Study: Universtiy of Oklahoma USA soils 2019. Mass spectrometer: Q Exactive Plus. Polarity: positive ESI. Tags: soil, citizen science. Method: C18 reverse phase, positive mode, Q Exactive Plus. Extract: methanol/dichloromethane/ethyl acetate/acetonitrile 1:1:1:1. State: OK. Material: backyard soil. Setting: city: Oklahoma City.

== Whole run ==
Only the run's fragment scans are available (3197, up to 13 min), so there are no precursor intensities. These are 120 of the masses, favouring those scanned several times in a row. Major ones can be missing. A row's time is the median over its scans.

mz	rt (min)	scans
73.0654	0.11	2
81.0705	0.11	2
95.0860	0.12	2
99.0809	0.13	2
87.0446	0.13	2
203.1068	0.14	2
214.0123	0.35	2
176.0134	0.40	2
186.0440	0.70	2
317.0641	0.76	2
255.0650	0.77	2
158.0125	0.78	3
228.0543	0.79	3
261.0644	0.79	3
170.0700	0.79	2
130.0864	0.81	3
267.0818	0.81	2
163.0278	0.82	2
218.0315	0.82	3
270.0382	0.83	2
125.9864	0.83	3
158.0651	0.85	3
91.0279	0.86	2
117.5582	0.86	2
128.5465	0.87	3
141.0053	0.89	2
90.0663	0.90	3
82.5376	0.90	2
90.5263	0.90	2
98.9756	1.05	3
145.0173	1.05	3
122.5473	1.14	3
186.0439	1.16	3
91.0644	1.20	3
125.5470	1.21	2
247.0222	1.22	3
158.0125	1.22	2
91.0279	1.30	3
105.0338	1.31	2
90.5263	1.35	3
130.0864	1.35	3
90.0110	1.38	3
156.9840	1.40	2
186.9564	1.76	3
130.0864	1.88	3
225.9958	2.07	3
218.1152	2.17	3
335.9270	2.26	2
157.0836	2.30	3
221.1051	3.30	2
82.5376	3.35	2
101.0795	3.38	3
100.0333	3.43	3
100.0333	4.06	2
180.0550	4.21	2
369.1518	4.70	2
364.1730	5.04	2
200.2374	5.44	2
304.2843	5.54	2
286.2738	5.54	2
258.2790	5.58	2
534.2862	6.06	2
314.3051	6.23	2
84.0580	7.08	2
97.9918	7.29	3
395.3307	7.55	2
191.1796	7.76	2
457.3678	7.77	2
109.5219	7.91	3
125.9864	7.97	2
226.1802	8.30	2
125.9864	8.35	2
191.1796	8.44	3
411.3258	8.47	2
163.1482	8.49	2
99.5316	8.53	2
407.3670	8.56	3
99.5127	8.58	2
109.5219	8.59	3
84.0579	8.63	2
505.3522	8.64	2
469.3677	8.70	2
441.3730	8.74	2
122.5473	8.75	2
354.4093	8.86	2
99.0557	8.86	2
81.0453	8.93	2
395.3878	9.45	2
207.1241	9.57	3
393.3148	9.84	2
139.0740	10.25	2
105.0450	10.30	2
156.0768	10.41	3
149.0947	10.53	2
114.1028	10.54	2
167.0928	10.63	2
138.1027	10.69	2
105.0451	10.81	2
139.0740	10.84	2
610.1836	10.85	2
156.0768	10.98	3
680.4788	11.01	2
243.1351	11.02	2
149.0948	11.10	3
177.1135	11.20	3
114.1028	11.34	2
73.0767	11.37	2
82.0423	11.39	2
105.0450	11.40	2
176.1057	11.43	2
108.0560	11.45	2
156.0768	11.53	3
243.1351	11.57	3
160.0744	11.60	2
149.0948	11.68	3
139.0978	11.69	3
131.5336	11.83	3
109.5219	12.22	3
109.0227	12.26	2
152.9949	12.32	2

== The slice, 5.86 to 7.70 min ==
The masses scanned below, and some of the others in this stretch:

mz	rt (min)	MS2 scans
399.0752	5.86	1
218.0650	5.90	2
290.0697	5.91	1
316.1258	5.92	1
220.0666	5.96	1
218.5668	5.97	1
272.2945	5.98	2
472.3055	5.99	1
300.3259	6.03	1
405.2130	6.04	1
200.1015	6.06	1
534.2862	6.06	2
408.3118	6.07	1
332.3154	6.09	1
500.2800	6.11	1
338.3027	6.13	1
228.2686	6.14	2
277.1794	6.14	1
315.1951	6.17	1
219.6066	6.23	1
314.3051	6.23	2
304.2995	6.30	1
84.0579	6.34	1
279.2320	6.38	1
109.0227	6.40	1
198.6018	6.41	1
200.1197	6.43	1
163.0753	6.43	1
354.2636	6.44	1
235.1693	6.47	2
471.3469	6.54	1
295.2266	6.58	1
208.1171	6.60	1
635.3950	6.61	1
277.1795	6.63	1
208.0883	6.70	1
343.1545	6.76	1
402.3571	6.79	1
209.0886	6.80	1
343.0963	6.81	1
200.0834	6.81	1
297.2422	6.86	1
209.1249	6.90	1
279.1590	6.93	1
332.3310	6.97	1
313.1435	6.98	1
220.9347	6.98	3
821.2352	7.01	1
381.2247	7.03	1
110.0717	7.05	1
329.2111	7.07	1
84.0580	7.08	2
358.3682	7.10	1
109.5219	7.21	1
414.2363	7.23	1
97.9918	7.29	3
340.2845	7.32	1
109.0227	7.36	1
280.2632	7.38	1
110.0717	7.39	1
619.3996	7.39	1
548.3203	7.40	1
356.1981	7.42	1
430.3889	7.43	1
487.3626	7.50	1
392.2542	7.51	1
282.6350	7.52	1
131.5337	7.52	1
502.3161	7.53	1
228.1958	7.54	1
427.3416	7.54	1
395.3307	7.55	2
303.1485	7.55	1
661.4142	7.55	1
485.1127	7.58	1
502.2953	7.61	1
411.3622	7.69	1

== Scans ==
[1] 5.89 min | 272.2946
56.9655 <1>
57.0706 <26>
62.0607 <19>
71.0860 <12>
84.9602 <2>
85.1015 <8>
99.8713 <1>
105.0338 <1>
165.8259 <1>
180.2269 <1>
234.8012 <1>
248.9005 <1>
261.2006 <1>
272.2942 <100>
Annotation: C17H38NO+; most likely C17H37NO as [M+H]+. No structure assigned. (p = 0.99).
Ranked candidates for C17H37NO [M+H]+: CCCCCCCCCCCCCC(C)NCCO (in silico) 0.12 | 2-pentadecoxyethanamine, CCCCCCCCCCCCCCCOCCN 0.10 | not listed 0.78
Assigned peaks: 57.0706 C4H9+ | 62.0607 C2H8NO+ | 71.0860 C5H11+ | 85.1015 C6H13+ | 272.2942 C17H38NO+ precursor

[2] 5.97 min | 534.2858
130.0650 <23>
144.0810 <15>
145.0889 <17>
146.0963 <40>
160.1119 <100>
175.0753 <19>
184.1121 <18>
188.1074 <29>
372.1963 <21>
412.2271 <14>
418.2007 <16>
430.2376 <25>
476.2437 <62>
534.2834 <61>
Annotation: Best ion formula, uncertain: C32H40NO6+. (p = 0.53).
Assigned peaks: 130.0650 C9H8N+ | 144.0810 C10H10N+ | 145.0889 C10H11N+• | 146.0963 C10H12N+ | 160.1119 C11H14N+ | 175.0753 C11H11O2+ | 184.1121 C13H14N+ | 188.1074 C12H14NO+ | 372.1963 C25H26NO2+ | 412.2271 C28H30NO2+ | 418.2007 C26H28NO4+ | 430.2376 C28H32NO3+ | 476.2437 C29H34NO5+ loss of C3H6O | 534.2834 C32H40NO6+ precursor

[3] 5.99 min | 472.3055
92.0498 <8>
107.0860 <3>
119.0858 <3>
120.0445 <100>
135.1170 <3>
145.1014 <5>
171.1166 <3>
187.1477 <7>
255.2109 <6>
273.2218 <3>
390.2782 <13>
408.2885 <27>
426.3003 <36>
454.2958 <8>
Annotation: The ion is C28H42NO5+. (p = 0.99).
Assigned peaks: 92.0498 C6H6N+ | 120.0445 C7H6NO+ | 145.1014 C11H13+ | 187.1477 C14H19+ | 255.2109 C19H27+ | 390.2782 C27H36NO+ | 408.2885 C24H40O5+• | 426.3003 C27H40NO3+ loss of CH2O2 | 454.2958 C28H40NO4+ loss of H2O

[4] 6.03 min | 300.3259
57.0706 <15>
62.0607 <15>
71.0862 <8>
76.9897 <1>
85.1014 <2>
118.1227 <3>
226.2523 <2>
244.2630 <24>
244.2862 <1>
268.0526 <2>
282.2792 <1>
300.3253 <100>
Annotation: The ion is C19H42NO+. (p = 1.00). Likely class: Organonitrogen compounds.
Assigned peaks: 57.0706 C4H9+ | 62.0607 C2H8NO+ | 71.0862 C5H11+ | 85.1014 C6H13+ | 118.1227 C6H16NO+ | 226.2523 C15H32N+ loss of C4H10O | 244.2630 C15H34NO+ loss of C4H8 | 300.3253 C19H42NO+ precursor

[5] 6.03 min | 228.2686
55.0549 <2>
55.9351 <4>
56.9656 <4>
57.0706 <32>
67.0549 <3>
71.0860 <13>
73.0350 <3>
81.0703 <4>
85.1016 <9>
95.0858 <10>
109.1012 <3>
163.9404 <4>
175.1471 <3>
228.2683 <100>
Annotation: The ion is C15H34N+. (p = 1.00).
Assigned peaks: 55.0549 C4H7+ | 57.0706 C4H9+ | 71.0860 C5H11+ | 85.1016 C6H13+ | 228.2683 C15H34N+ precursor

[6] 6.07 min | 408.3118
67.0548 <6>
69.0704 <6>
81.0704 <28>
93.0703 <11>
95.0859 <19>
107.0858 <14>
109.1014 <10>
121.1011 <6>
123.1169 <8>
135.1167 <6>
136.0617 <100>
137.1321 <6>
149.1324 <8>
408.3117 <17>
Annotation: C25H38N5+; most likely C25H37N5 as [M+H]+. No structure assigned. (p = 0.87).
Ranked candidates for C25H37N5 [M+H]+: C=C1CCC2C(C)(C)CCCC2(C)C1CCC(C)=CCn1cnc2ncnc(N)c21 (in silico) 0.07 | CC(C)=CCCC(C)=CCCC(C)=CCCC(C)=CCn1cnc2ncnc(N)c21 0.05 | CC(=CCn1cnc2ncnc(N)c21)CCC1(C)C(C)CCC2(C)C(C)=CCCC21 (in silico) 0.04 | CC(=CCn1cnc2ncnc(N)c21)CCC1(C)C2=CCCC(C)(C)C2CCC1C (in silico) 0.03 | not listed 0.81
Assigned peaks: 67.0548 C5H7+ | 69.0704 C5H9+ | 81.0704 C6H9+ | 93.0703 C7H9+ | 95.0859 C7H11+ | 107.0858 C8H11+ | 109.1014 C8H13+ | 121.1011 C9H13+ | 123.1169 C9H15+ | 135.1167 C10H15+ | 136.0617 C5H6N5+ | 137.1321 C10H17+ | 149.1324 C11H17+ | 408.3117 C25H38N5+ precursor

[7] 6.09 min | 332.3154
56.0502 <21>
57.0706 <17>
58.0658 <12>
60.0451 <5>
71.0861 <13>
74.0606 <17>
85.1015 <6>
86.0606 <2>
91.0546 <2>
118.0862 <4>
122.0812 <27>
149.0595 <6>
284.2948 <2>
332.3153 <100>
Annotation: The ion is C19H42NO3+. (p = 0.95).
Ranked candidates for C19H42NO3 [M]+: CCCCCCCCCCCCCCC[N+](O)(CCO)CCO (in silico) 0.15 | not listed 0.85
Assigned peaks: 56.0502 C3H6N+ | 57.0706 C4H9+ | 58.0658 C3H8N+ | 60.0451 C2H6NO+ | 71.0861 C5H11+ | 74.0606 C3H8NO+ | 85.1015 C6H13+ | 86.0606 C4H8NO+ | 91.0546 C7H7+ | 118.0862 C5H12NO2+ | 122.0812 C4H12NO3+ | 284.2948 C18H38NO+ loss of CH4O2 | 332.3153 C19H42NO3+ precursor

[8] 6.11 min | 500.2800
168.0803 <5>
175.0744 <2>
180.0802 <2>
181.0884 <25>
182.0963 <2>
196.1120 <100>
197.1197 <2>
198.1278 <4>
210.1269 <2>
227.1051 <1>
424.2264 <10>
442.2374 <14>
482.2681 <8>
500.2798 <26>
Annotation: Best ion formula, uncertain: C32H38NO4+. (p = 0.74).
Ranked candidates for C32H39NO5 [M+H-H2O]+: Paspalitrem B, CC(C)(O)C=Cc1ccc2[nH]c3c(c2c1)CC1CCC2(O)C4=CC(=O)C5OC4(CCC2(C)C31C)OC5(C)C 0.29 | not listed 0.71
Assigned peaks: 168.0803 C12H10N+ | 181.0884 C13H11N+• | 196.1120 C14H14N+ | 198.1278 C14H16N+ | 424.2264 C29H30NO2+ loss of C3H8O2 | 442.2374 C29H32NO3+ loss of C3H6O | 482.2681 C32H36NO3+ loss of H2O | 500.2798 C32H38NO4+ precursor

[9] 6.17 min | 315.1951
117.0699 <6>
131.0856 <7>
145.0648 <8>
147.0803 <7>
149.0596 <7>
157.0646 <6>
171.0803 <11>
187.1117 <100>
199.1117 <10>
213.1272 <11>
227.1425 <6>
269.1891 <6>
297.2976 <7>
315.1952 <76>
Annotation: Putatively 1,4a-dimethyl-9-oxo-7-propan-2-yl-3,4,10,10a-tetrahydro-2H-phenanthrene-1-carboxylic acid (C20H26O3, [M+H]+): OC(=O)C1(C)CCCC2(C)c3ccc(C(C)C)cc3C(=O)CC12 No standard was run, so an isomer is possible.
Assigned peaks: 117.0699 C9H9+ | 131.0856 C10H11+ | 145.0648 C10H9O+ | 147.0803 C10H11O+ | 157.0646 C11H9O+ | 171.0803 C12H11O+ | 187.1117 C13H15O+ | 199.1117 C14H15O+ | 213.1272 C15H17O+ | 227.1425 C16H19O+ loss of C4H8O2 | 315.1952 C20H27O3+ precursor

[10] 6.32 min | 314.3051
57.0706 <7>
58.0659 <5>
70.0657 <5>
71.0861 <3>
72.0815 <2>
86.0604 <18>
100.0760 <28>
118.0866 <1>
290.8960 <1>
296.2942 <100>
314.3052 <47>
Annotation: C19H40NO2+; most likely C19H39NO2 as [M+H]+. No structure assigned. (p = 0.88).
Assigned peaks: 57.0706 C4H9+ | 58.0659 C3H8N+ | 70.0657 C4H8N+ | 86.0604 C4H8NO+ | 100.0760 C5H10NO+ | 296.2942 C19H38NO+ loss of H2O | 314.3052 C19H40NO2+ precursor

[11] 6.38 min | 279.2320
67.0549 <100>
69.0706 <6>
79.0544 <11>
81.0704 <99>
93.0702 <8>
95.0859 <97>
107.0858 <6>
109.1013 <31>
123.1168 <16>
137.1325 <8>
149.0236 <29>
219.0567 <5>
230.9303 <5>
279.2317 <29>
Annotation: The ion is C18H31O2+. (p = 1.00). Likely class: Fatty Acyls.
Assigned peaks: 67.0549 C5H7+ | 69.0706 C5H9+ | 79.0544 C6H7+ | 81.0704 C6H9+ | 93.0702 C7H9+ | 95.0859 C7H11+ | 107.0858 C8H11+ | 109.1013 C8H13+ | 123.1168 C9H15+ | 137.1325 C10H17+ | 279.2317 C18H31O2+ precursor

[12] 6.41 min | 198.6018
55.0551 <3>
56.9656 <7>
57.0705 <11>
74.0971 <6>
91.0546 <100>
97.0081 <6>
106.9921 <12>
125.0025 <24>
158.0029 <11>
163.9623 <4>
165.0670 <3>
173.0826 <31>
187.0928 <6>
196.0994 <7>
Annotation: No formula scored well. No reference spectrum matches.

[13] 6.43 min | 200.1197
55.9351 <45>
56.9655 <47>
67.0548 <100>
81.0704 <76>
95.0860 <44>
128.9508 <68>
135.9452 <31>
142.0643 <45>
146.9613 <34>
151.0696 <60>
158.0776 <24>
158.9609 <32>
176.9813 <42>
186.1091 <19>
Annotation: Small ions: 95.0860 C7H11+, 81.0704 C6H9+, 67.0548 C5H7+. No formula scored well. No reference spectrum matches.

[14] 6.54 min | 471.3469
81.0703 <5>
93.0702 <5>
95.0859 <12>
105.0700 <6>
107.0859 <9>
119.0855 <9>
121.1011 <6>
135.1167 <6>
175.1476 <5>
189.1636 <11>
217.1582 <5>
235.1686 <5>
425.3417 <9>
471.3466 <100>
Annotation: Tentatively enoxolone, CC1(C(=O)O)CCC2(C)CCC3(C)C(=CC(=O)C4C5(C)CCC(O)C(C)(C)C5CCC43C)C2C1 (C30H46O4, [M+H]+). (p = 0.69).
Ranked candidates for C30H46O4 [M+H]+: enoxolone, CC1(C(=O)O)CCC2(C)CCC3(C)C(=CC(=O)C4C5(C)CCC(O)C(C)(C)C5CCC43C)C2C1 0.69 | not listed 0.31
Assigned peaks: 81.0703 C6H9+ | 93.0702 C7H9+ | 95.0859 C7H11+ | 105.0700 C8H9+ | 107.0859 C8H11+ | 119.0855 C9H11+ | 121.1011 C9H13+ | 135.1167 C10H15+ | 175.1476 C13H19+ | 189.1636 C14H21+ | 217.1582 C15H21O+ | 235.1686 C15H23O2+ | 425.3417 C29H45O2+ loss of CH2O2 | 471.3466 C30H47O4+ precursor

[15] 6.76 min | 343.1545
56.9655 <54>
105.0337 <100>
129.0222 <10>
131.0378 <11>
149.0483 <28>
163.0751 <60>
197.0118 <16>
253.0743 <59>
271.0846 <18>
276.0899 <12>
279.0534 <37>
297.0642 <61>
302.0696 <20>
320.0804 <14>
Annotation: C20H23O5+; most likely C20H22O5 as [M+H]+. No structure assigned. Some main peaks are unassigned, so the spectrum may be mixed.

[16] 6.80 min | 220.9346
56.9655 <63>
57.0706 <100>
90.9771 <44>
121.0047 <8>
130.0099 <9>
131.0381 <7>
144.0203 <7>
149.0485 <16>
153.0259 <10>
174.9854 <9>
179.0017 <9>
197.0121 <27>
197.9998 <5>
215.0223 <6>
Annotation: Reads as inorganic or metal-containing ion. This scan alone may not settle the call. (p = 0.78)

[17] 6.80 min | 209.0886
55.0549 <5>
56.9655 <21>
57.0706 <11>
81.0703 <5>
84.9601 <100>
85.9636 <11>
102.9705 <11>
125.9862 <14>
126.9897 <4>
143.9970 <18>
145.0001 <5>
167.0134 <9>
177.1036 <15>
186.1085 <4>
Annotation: Small ions: 81.0703 C6H9+, 57.0706 C4H9+. No formula scored well. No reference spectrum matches.

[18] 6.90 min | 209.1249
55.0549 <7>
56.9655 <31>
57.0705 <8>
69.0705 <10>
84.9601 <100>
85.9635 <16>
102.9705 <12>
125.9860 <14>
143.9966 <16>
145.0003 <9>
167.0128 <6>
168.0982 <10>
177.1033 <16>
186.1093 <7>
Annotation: Small ions: 69.0705 C5H9+, 57.0705 C4H9+, 55.0549 C4H7+. No formula scored well. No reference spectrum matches.

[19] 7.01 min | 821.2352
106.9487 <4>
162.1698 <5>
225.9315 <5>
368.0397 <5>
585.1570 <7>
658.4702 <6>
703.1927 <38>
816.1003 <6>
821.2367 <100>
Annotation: C50H38NaO10+; most likely C50H38O10 as [M+Na]+. No structure assigned. This scan alone may not settle the call. (p = 0.72).
Ranked candidates for C50H38O10 [M+Na]+: O=C(Cc1ccccc1)Oc1c(OC(=O)Cc2ccccc2)c(-c2ccc(O)cc2)c(OC(=O)Cc2ccccc2)c(OC(=O)Cc2ccccc2)c1-c1ccc(O)cc1 0.28 | not listed 0.72
Assigned peaks: 585.1570 C36H25O8+ | 703.1927 C42H32NaO9+ | 821.2367 C50H38NaO10+ precursor

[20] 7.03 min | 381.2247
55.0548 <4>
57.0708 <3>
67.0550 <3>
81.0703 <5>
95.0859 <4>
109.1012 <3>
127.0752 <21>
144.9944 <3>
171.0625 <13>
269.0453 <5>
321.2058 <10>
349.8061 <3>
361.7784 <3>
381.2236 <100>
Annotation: Small ions: 127.0752 C7H11O2+, 109.1012 C8H13+, 95.0859 C7H11+, 81.0703 C6H9+, 67.0550 C5H7+, 55.0548 C4H7+. No formula scored well. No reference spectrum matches.

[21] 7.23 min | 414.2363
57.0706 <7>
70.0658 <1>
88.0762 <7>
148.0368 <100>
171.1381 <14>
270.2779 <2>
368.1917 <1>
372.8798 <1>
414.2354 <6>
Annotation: Small ions: 171.1381 C10H19O2+, 88.0762 C4H10NO+. Candidate ion formulas, none certain: C21H33N3NaO4+, score 0.11. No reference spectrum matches.

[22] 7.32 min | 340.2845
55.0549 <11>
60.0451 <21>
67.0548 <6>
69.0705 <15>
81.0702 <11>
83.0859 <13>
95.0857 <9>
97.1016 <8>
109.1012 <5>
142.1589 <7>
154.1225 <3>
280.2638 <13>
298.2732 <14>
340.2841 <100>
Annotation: C20H38NO3+; most likely C20H37NO3 as [M+H]+. No structure assigned. (p = 0.78).
Assigned peaks: 55.0549 C4H7+ | 60.0451 C2H6NO+ | 67.0548 C5H7+ | 69.0705 C5H9+ | 81.0702 C6H9+ | 83.0859 C6H11+ | 95.0857 C7H11+ | 97.1016 C7H13+ | 109.1012 C8H13+ | 142.1589 C9H20N+ | 154.1225 C9H16NO+ | 280.2638 C18H34NO+ loss of C2H4O2 | 298.2732 C18H36NO2+ loss of C2H2O | 340.2841 C20H38NO3+ precursor

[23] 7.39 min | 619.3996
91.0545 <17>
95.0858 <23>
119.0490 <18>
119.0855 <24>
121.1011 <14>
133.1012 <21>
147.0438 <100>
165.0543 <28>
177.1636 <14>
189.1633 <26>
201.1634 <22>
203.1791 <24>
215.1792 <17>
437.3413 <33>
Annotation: Tentatively 3-O-cis-Coumaroylmaslinic acid, CC1(C)CCC2(C(=O)O)CCC3(C)C(=CCC4C5(C)CC(O)C(OC(=O)C=Cc6ccc(O)cc6)C(C)(C)C5CCC43C)C2C1 or a related isomer (C39H54O6, [M+H]+). (p = 0.51).
Ranked candidates for C39H54O6 [M+H]+: 3-O-cis-Coumaroylmaslinic acid, CC1(C)CCC2(C(=O)O)CCC3(C)C(=CCC4C5(C)CC(O)C(OC(=O)C=Cc6ccc(O)cc6)C(C)(C)C5CCC43C)C2C1 0.12 | CC1CCC2(C(=O)O)CCC3(C)C(=CCC4C5(C)CC(O)C(OC(=O)C=Cc6ccc(O)cc6)C(C)(C)C5CCC43C)C2C1C 0.07 | coumaroylhederagenin, CC1(C)CCC2(C(=O)O)CCC3(C)C(=CCC4C5(C)CCC(O)C(C)(COC(=O)C=Cc6ccc(O)cc6)C5CCC43C)C2C1 0.03 | not listed 0.78
Assigned peaks: 91.0545 C7H7+ | 95.0858 C7H11+ | 119.0490 C8H7O+ | 119.0855 C9H11+ | 121.1011 C9H13+ | 133.1012 C10H13+ | 147.0438 C9H7O2+ | 165.0543 C9H9O3+ | 177.1636 C13H21+ | 189.1633 C14H21+ | 201.1634 C15H21+ | 203.1791 C15H23+ | 215.1792 C16H23+ | 437.3413 C30H45O2+

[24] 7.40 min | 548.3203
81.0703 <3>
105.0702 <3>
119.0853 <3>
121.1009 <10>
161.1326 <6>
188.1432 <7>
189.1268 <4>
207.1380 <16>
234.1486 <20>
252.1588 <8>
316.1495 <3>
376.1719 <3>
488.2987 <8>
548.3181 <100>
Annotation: C28H47NNaO8+; most likely C28H47NO8 as [M+Na]+. No structure assigned. This scan alone may not settle the call. (p = 0.89).
Assigned peaks: 81.0703 C6H9+ | 105.0702 C8H9+ | 119.0853 C9H11+ | 121.1009 C9H13+ | 161.1326 C12H17+ | 188.1432 C13H18N+ | 189.1268 C13H17O+ | 207.1380 C13H19O2+ | 234.1486 C14H20NO2+ | 252.1588 C14H22NO3+ | 488.2987 C26H43NNaO6+ loss of C2H4O2 | 548.3181 C28H47NNaO8+ precursor

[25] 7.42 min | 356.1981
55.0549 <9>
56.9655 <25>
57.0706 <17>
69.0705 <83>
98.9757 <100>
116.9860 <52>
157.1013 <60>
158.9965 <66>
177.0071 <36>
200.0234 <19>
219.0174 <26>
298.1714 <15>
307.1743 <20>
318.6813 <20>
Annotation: Small ions: 157.1013 C12H13+, 69.0705 C5H9+, 55.0549 C4H7+. No formula scored well. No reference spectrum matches.

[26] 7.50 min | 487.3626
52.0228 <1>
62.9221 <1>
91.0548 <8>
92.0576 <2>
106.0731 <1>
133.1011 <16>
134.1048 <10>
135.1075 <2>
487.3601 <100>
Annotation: Best ion formula, uncertain: C25H52NaO7+. This ion alone may not settle the call. (p = 0.51).
Assigned peaks: 91.0548 C7H7+ | 133.1011 C10H13+ | 487.3601 C25H52NaO7+ precursor

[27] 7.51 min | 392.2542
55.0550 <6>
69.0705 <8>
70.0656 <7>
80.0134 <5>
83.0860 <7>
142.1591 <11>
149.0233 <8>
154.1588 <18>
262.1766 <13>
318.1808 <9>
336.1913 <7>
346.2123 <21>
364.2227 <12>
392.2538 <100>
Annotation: Mass differences fit C2H4 to 364.2227, C2H6O to 346.2123, C4H8 to 336.1913. Candidate ion formulas, none certain: C21H34N3O4+, score 0.68. Top candidate: [M+H]+ of C21H33N3O4. If C21H34N3O4+: fragments: 364.2227 C19H30N3O4+, 346.2123 C19H28N3O3+, 336.1913 C17H26N3O4+, 318.1808 C17H24N3O3+, 262.1766 C11H24N3O4+, 154.1588 C10H20N+, 149.0233 C8H5O3+, 142.1591 C9H20N+, 83.0860 C6H11+, 80.0134 C4H2NO+, 70.0656 C4H8N+, 69.0705 C5H9+, 55.0550 C4H7+. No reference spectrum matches.

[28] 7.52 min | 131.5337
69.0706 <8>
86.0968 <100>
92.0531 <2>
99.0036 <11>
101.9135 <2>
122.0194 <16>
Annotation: No formula scored well. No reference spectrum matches.

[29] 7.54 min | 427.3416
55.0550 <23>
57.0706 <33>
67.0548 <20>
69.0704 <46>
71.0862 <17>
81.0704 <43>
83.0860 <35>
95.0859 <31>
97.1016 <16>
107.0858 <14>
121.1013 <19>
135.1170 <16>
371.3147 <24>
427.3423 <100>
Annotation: Best ion formula, uncertain: C25H47O5+.
Assigned peaks: 55.0550 C4H7+ | 57.0706 C4H9+ | 67.0548 C5H7+ | 69.0704 C5H9+ | 71.0862 C5H11+ | 81.0704 C6H9+ | 83.0860 C6H11+ | 95.0859 C7H11+ | 97.1016 C7H13+ | 107.0858 C8H11+ | 121.1013 C9H13+ | 135.1170 C10H15+ | 371.3147 C22H43O4+ loss of C3H4O | 427.3423 C25H47O5+ precursor

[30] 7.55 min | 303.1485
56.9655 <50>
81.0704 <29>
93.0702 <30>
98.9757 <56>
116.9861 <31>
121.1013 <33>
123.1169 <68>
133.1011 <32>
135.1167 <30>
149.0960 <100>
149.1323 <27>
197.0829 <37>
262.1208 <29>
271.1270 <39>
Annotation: Small ions: 149.1323 C11H17+, 149.0960 C10H13O+, 135.1167 C10H15+, 133.1011 C10H13+, 123.1169 C9H15+, 121.1013 C9H13+, 93.0702 C7H9+, 81.0704 C6H9+. No formula scored well. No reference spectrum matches.

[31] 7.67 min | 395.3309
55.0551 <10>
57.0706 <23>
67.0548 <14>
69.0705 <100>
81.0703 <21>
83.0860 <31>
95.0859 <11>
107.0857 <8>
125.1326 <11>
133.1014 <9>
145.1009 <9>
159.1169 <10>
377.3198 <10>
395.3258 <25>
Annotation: C28H43O+; most likely C28H42O as [M+H]+. No structure assigned. (p = 0.75).
Ranked candidates: CC(C)C(C)C=CC(C)C1CC=C2C3=C(CCC21C)C1(C)CCC(O)CC1=CC3 as [M+H]+ 0.34 | Cerevisterol, CC(C)C(C)C=CC(C)C1CCC2C3=CC(O)C4(O)CC(O)CCC4(C)C3CCC21C as [M+H-2H2O]+ 0.14 | not listed 0.52
Assigned peaks: 55.0551 C4H7+ | 57.0706 C4H9+ | 67.0548 C5H7+ | 69.0705 C5H9+ | 81.0703 C6H9+ | 83.0860 C6H11+ | 95.0859 C7H11+ | 107.0857 C8H11+ | 125.1326 C9H17+ | 133.1014 C10H13+ | 145.1009 C11H13+ | 159.1169 C12H15+ | 377.3198 C28H41+ loss of H2O

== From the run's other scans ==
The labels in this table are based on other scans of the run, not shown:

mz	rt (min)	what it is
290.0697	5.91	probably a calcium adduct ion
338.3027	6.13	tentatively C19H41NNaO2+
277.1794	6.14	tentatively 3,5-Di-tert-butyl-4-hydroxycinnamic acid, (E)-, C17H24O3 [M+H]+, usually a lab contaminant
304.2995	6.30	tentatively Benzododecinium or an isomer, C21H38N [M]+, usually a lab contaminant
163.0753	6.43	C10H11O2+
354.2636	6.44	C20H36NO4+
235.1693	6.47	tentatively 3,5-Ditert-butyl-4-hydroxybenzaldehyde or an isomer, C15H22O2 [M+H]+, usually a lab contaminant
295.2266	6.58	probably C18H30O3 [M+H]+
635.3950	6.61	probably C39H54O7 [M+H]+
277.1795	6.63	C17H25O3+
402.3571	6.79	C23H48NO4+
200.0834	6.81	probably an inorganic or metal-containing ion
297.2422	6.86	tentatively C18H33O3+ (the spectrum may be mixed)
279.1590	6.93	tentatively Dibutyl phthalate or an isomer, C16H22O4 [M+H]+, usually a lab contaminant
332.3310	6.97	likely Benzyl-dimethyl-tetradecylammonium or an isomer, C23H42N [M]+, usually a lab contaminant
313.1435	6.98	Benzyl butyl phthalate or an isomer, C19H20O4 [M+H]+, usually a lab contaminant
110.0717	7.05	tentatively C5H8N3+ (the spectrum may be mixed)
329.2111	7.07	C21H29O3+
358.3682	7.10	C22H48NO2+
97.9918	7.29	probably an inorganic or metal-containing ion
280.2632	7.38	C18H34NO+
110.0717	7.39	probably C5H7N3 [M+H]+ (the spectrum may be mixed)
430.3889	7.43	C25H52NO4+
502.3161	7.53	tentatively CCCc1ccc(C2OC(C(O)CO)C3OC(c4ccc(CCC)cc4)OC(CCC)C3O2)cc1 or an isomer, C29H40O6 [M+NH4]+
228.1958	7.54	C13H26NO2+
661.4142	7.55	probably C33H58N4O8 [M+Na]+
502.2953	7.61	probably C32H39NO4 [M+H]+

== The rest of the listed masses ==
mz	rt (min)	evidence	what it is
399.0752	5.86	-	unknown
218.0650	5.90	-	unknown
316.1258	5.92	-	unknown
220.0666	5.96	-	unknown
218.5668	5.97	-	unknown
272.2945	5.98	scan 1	probably C17H37NO [M+H]+
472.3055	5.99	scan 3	C28H42NO5+
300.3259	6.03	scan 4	C19H42NO+
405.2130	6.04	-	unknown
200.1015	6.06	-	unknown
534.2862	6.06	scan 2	tentatively C32H40NO6+
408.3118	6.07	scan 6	probably C25H37N5 [M+H]+
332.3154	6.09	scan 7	C19H42NO3+
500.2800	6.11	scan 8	tentatively C32H38NO4+
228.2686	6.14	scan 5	C15H34N+
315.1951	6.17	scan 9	putatively 1,4a-dimethyl-9-oxo-7-propan-2-yl-3,4,10,10a-tetrahydro-2H-phenanthrene-1-carboxylic acid, C20H26O3 [M+H]+
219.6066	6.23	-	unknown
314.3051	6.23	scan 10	probably C19H39NO2 [M+H]+
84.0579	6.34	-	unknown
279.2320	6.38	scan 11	C18H31O2+
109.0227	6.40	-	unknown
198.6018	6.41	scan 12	unknown
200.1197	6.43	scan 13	unknown
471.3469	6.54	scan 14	tentatively enoxolone, C30H46O4 [M+H]+
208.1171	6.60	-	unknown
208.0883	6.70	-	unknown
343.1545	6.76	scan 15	probably C20H22O5 [M+H]+ (the spectrum may be mixed)
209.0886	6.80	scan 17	unknown
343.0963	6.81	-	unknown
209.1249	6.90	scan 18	unknown
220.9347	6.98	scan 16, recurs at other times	probably an inorganic or metal-containing ion (perhaps background, or a peak's tail)
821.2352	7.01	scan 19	probably C50H38O10 [M+Na]+
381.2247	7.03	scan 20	unknown
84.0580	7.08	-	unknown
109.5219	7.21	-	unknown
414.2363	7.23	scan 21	unknown
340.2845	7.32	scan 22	probably C20H37NO3 [M+H]+
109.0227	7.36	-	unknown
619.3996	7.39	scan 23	tentatively 3-O-cis-Coumaroylmaslinic acid or an isomer, C39H54O6 [M+H]+
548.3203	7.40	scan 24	probably C28H47NO8 [M+Na]+
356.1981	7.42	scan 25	unknown
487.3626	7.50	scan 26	tentatively C25H52NaO7+
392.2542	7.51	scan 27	unknown
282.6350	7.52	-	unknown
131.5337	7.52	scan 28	unknown
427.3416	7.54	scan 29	tentatively C25H47O5+
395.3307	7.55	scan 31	probably C28H42O [M+H]+
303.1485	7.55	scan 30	unknown
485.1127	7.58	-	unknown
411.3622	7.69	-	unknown